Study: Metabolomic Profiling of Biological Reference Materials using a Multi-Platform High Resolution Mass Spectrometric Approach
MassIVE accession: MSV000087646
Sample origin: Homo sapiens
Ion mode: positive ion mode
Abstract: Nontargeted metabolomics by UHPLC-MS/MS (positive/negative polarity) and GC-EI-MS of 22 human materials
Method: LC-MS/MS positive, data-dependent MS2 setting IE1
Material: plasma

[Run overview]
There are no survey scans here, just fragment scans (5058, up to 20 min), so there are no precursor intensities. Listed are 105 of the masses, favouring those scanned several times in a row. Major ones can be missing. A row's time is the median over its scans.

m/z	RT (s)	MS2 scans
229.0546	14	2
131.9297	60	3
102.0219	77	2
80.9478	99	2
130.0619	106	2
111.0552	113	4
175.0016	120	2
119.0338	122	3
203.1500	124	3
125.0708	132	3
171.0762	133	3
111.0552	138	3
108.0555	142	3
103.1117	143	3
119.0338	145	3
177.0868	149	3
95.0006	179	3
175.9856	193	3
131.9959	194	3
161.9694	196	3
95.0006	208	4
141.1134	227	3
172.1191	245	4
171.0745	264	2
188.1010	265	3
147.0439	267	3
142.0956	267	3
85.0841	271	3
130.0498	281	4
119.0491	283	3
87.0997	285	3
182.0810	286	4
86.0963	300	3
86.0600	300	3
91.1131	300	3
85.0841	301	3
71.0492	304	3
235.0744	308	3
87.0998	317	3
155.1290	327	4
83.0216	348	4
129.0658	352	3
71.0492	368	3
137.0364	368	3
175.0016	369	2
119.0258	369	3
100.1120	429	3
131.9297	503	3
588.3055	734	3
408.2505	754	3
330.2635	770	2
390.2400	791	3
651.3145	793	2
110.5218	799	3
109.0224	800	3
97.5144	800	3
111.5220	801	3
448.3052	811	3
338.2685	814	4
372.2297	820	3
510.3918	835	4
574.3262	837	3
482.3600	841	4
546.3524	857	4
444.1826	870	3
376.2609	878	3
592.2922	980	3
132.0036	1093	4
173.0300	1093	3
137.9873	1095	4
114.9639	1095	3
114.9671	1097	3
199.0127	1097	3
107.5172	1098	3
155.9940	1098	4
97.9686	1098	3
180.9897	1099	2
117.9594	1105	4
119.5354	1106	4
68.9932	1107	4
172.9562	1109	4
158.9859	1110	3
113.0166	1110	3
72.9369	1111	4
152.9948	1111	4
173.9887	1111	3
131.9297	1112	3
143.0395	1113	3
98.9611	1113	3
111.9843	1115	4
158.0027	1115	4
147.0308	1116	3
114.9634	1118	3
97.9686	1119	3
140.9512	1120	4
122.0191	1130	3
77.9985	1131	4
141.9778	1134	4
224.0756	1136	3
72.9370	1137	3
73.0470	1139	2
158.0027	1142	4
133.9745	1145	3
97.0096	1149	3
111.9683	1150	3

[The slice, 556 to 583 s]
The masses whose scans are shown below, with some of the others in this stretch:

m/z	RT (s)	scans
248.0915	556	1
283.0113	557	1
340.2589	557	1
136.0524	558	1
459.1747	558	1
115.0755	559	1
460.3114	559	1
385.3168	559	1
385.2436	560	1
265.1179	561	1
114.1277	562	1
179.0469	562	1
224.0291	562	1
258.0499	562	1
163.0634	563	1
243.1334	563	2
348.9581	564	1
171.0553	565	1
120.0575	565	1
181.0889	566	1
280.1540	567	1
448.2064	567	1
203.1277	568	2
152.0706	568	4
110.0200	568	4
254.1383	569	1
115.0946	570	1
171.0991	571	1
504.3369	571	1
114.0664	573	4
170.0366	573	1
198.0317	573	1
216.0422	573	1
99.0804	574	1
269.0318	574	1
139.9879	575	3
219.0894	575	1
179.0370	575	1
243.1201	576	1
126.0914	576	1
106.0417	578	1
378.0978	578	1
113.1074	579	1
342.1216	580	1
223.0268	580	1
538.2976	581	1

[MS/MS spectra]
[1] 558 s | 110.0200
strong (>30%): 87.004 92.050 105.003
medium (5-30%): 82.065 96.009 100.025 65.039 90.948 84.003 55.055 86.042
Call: Reads as inorganic or metal-containing ion. This scan alone may not settle the call. Confidence 0.90.

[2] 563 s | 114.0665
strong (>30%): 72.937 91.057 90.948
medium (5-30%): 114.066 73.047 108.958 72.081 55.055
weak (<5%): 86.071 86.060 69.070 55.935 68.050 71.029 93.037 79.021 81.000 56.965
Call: Tentative composition C4H8N3O+. The call may need more than this one scan. Some main peaks are unassigned, so the spectrum may be mixed.

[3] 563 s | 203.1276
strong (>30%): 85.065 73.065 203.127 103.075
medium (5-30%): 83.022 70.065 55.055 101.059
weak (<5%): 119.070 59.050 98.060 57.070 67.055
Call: The ion is C10H19O4+. Confidence 1.00.
Peak formulas, by exact mass:
203.127 = precursor
119.070 = C5H11O3+ loss of C5H8O
103.075 = C5H11O2+ loss of C5H8O2
101.059 = C5H9O2+ loss of C5H10O2
85.065 = C5H9O+ loss of C5H10O3
73.065 = C4H9O+ loss of C6H10O3
59.050 = C3H7O+ loss of C7H12O3
55.055 = C4H7+ loss of C6H12O4
Chance of each structure for C10H18O4 [M+H]+:
1,4-Butanediol diglycidyl ether, C(CCOCC1CO1)COCC1CO1: 0.18
something else: 0.82

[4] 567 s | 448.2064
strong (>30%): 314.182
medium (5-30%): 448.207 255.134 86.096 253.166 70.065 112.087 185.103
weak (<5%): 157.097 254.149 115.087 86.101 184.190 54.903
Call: By mass alone: 112.087 C5H10N3+, 86.096 C5H12N+, 70.065 C4H8N+.

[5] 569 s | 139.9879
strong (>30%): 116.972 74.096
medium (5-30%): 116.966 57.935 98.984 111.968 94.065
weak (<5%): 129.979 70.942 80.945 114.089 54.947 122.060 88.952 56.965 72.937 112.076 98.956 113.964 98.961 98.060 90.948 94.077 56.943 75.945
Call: Reads as inorganic or metal-containing ion. Confidence 0.80.

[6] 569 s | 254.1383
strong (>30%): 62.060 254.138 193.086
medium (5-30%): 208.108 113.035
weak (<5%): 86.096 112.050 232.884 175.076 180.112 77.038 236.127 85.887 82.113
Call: C13H20NO4+; most likely C13H19NO4 as [M+H]+. No structure assigned. Confidence 0.70.
Peak formulas, by exact mass:
254.138 = precursor
193.086 = C11H13O3+ loss of C2H7NO
86.096 = C5H12N+ loss of C8H8O4
62.060 = C2H8NO+ loss of C11H12O3
Chance of each structure for C13H19NO4 [M+H]+:
3-(3,4-dimethoxyphenyl)-N-(2-hydroxyethyl)propanamide, COc1ccc(CCC(=O)NCCO)cc1OC: 0.11
COc1cc(CCCC(=O)NCCO)ccc1O (in silico): 0.03
CC(C)Cc1cc(O)c(O)c(C(=O)NCCO)c1 (in silico): 0.03
something else: 0.83

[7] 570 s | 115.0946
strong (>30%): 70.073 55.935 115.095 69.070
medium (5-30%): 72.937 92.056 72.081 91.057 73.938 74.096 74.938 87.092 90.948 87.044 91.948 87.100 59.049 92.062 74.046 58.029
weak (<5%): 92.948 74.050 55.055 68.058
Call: Tentative composition C6H12NO+. What was isolated is the M+1 isotope of that ion.

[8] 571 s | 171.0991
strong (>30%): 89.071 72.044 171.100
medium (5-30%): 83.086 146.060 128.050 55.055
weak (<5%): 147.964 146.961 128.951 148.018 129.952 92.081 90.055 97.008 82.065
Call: Not annotated.

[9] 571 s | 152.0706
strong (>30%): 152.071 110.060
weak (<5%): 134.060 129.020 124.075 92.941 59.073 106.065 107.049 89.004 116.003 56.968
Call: [M+H]+ of C8H9NO2, probably Acetaminophen, CC(=O)Nc1ccc(O)cc1. Confidence 0.81.
Peak formulas, by exact mass:
152.071 = precursor
134.060 = C8H8NO+ loss of H2O
124.075 = C7H10NO+ loss of CO
110.060 = C6H8NO+ loss of C2H2O
107.049 = C7H7O+ loss of CH3NO
106.065 = C7H8N+ loss of CH2O2
Chance of each structure for C8H9NO2 [M+H]+:
Acetaminophen, CC(=O)Nc1ccc(O)cc1: 0.81
something else: 0.19

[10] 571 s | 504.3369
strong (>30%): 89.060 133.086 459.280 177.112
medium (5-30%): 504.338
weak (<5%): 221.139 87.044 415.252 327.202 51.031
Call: Tentatively CCOCCOCCOCCOCCOCCOCCOCCOCCOCCOCCO (C22H46O11, [M+NH4]+). Confidence 0.64. Likely class: Organooxygen compounds.
Peak formulas, by exact mass:
504.338 = precursor
459.280 = C20H43O11+ loss of C2H7N
221.139 = C10H21O5+
177.112 = C8H17O4+
133.086 = C6H13O3+
89.060 = C4H9O2+
87.044 = C4H7O2+
Chance of each structure for C22H46O11 [M+NH4]+:
CCOCCOCCOCCOCCOCCOCCOCCOCCOCCOCCO: 0.64
OCCOCCOCCOCCOCCCCOCCOCCOCCOCCOCCO: 0.03
something else: 0.33

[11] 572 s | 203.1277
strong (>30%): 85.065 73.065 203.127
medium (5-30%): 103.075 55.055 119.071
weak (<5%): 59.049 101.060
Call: The ion is C10H19O4+. Confidence 1.00.
Peak formulas, by exact mass:
203.127 = precursor
119.071 = C5H11O3+ loss of C5H8O
103.075 = C5H11O2+ loss of C5H8O2
101.060 = C5H9O2+ loss of C5H10O2
85.065 = C5H9O+ loss of C5H10O3
73.065 = C4H9O+ loss of C6H10O3
59.049 = C3H7O+ loss of C7H12O3
55.055 = C4H7+ loss of C6H12O4
Chance of each structure for C10H18O4 [M+H]+:
1,4-Butanediol diglycidyl ether, C(CCOCC1CO1)COCC1CO1: 0.18
something else: 0.82

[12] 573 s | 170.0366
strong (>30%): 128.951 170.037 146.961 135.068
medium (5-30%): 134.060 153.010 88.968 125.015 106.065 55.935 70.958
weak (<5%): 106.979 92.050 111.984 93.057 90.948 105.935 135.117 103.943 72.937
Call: Reads as inorganic or metal-containing ion. This scan alone may not settle the call. Confidence 0.78.

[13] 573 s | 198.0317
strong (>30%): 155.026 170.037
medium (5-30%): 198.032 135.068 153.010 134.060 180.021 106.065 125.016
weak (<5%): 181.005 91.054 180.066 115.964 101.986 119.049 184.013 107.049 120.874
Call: The ion is C9H9ClNO2+. Confidence 1.00.
Peak formulas, by exact mass:
198.032 = precursor
181.005 = C9H6ClO2+ loss of NH3
180.021 = C9H7ClNO+ loss of H2O
170.037 = C8H9ClNO+ loss of CO
155.026 = C8H8ClO+ loss of HNCO
153.010 = C8H6ClO+ loss of CH3NO
135.068 = C8H9NO+•
134.060 = C8H8NO+ loss of CHClO
125.016 = C7H6Cl+ loss of C2H3NO2
106.065 = C7H8N+ loss of C2HClO2
91.054 = C7H7+ loss of C2H2ClNO2

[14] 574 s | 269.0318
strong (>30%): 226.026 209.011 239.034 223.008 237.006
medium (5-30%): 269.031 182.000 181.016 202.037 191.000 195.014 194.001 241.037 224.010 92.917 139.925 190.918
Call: C11H10ClN2O4+; most likely C11H9ClN2O4 as [M+H]+. No structure assigned. Confidence 0.94.
Peak formulas, by exact mass:
269.031 = precursor
237.006 = C10H6ClN2O3+ loss of CH4O
226.026 = C10H9ClNO3+ loss of HNCO
209.011 = C9H6ClN2O2+ loss of C2H4O2
202.037 = C10H6N2O3+•
194.001 = C9H5ClNO2+ loss of C2H5NO2
191.000 = C9H4ClN2O+ loss of C2H6O3
182.000 = C8H5ClNO2+ loss of C3H5NO2
181.016 = C8H6ClN2O+ loss of C3H4O3

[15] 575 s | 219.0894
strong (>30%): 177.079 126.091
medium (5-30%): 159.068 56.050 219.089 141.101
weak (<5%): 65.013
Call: C9H16ClN2O2+; most likely C9H15ClN2O2 as [M+H]+. No structure assigned. Confidence 0.96.
Peak formulas, by exact mass:
219.089 = precursor
177.079 = C7H14ClN2O+ loss of C2H2O
159.068 = C7H12ClN2+ loss of C2H4O2
141.101 = C7H13N2O+ loss of C2H3ClO
126.091 = C7H12NO+ loss of C2H4ClNO
56.050 = C3H6N+ loss of C6H10ClNO2

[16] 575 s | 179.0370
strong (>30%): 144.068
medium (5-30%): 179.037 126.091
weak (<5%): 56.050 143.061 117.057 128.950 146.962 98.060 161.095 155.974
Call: The ion is C9H8ClN2+. Confidence 0.91.
Peak formulas, by exact mass:
179.037 = precursor
144.068 = C9H8N2+•
Chance of each structure for C9H7ClN2 [M+H]+:
5-chloroquinolin-8-amine, Nc1ccc(Cl)c2cccnc12: 0.13
something else: 0.87

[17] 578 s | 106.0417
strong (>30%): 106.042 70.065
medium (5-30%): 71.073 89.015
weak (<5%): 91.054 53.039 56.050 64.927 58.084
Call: C4H9ClN+; most likely C4H8ClN as [M+H]+. No structure assigned. Confidence 0.98.
Peak formulas, by exact mass:
106.042 = precursor
89.015 = C4H6Cl+ loss of NH3
70.065 = C4H8N+ loss of HCl
56.050 = C3H6N+ loss of CH3Cl
53.039 = C4H5+
Chance of each structure for C4H8ClN [M+H]+:
1-chlorobutan-2-imine, CCC(=N)CCl: 0.13
3-chlorobut-2-en-2-amine, CC(N)=C(C)Cl: 0.13
3-chloro-2-methylprop-1-en-1-amine, CC(=CN)CCl: 0.07
1-chloro-2-methylprop-1-en-1-amine, CC(C)=C(N)Cl: 0.05
something else: 0.62

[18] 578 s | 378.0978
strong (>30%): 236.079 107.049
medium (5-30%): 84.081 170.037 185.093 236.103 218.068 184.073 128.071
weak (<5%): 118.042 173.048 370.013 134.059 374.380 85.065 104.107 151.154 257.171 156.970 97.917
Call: By mass alone: 128.071 C6H10NO2+, 107.049 C7H7O+, 84.081 C5H10N+. Commonly read as 84.081 (lysine or pipecolate immonium), though other structures fit.

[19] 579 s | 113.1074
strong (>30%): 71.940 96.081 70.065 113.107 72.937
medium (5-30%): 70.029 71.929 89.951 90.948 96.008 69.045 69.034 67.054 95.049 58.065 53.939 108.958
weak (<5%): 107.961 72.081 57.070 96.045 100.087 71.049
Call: Tentative composition C6H13N2+.

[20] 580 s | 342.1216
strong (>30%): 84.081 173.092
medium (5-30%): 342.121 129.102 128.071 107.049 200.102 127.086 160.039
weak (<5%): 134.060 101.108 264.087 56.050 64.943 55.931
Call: C15H21ClN3O4+; most likely C15H20ClN3O4 as [M+H]+. No structure assigned. Confidence 0.77.
Peak formulas, by exact mass:
342.121 = precursor
200.102 = C8H14N3O3+ loss of C7H7ClO
173.092 = C7H13N2O3+ loss of C8H8ClNO
160.039 = C9H6NO2+ loss of C6H15ClN2O2
129.102 = C6H13N2O+
128.071 = C6H10NO2+
127.086 = C6H11N2O+
107.049 = C7H7O+
84.081 = C5H10N+
Chance of each structure for C15H20ClN3O4 [M+H]+:
2-acetamido-6-[(4-chlorophenyl)carbamoylamino]hexanoic acid, CC(=O)NC(CCCCNC(=O)Nc1ccc(Cl)cc1)C(=O)O: 0.44
something else: 0.56

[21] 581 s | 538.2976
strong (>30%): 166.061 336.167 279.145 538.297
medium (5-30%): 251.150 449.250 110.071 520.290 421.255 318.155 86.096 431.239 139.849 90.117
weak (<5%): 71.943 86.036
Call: C24H40N7O7+; most likely C24H39N7O7 as [M+H]+. No structure assigned. Confidence 0.91. Likely class: Polypeptides.
Peak formulas, by exact mass:
538.297 = precursor
449.250 = C21H33N6O5+ loss of C3H7NO2
431.239 = C21H31N6O4+ loss of C3H9NO3
421.255 = C20H33N6O4+ loss of C4H7NO3
336.167 = C15H22N5O4+
279.145 = C13H19N4O3+
251.150 = C12H19N4O2+
166.061 = C7H8N3O2+
110.071 = C5H8N3+
86.096 = C5H12N+

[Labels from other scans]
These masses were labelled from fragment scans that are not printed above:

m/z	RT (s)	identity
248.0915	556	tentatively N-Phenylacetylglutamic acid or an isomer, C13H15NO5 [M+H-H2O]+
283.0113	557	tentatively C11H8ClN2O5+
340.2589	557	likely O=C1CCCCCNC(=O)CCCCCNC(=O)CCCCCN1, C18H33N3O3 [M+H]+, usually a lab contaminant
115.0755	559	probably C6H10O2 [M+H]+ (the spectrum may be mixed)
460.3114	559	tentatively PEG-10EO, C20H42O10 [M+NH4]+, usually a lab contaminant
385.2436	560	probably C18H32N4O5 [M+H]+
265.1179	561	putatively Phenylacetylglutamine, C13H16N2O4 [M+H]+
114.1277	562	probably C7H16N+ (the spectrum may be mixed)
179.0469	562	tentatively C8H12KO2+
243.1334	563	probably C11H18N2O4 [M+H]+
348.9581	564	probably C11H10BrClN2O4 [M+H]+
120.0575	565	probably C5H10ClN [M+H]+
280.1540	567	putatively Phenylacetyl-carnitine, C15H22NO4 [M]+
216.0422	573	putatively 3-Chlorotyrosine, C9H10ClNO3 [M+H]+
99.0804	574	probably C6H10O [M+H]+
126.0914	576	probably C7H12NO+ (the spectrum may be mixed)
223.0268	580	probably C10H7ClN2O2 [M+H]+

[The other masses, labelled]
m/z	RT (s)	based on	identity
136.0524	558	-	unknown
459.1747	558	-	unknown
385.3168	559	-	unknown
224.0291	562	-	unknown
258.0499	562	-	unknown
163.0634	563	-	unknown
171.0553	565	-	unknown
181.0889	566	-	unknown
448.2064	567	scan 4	unknown
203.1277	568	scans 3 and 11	C10H19O4+
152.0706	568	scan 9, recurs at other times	likely Acetaminophen, C8H9NO2 [M+H]+ (perhaps background, or a peak's tail)
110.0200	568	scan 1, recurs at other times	probably an inorganic or metal-containing ion (perhaps background, or a peak's tail)
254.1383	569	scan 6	probably C13H19NO4 [M+H]+
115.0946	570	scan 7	perhaps an isotope peak of C6H12NO+
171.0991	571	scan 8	unknown
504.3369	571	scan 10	tentatively CCOCCOCCOCCOCCOCCOCCOCCOCCOCCOCCO, C22H46O11 [M+NH4]+, usually a lab contaminant
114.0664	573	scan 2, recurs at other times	tentatively C4H8N3O+ (the spectrum may be mixed) (perhaps background, or a peak's tail)
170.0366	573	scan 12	probably an inorganic or metal-containing ion
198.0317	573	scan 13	C9H9ClNO2+
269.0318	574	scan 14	probably C11H9ClN2O4 [M+H]+
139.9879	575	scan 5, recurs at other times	probably an inorganic or metal-containing ion (perhaps background, or a peak's tail)
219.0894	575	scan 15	probably C9H15ClN2O2 [M+H]+
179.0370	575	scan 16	C9H8ClN2+
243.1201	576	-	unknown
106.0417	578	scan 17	probably C4H8ClN [M+H]+
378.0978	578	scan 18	unknown
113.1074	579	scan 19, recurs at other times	tentatively C6H13N2+ (perhaps background, or a peak's tail)
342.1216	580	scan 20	probably C15H20ClN3O4 [M+H]+
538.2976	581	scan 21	probably C24H39N7O7 [M+H]+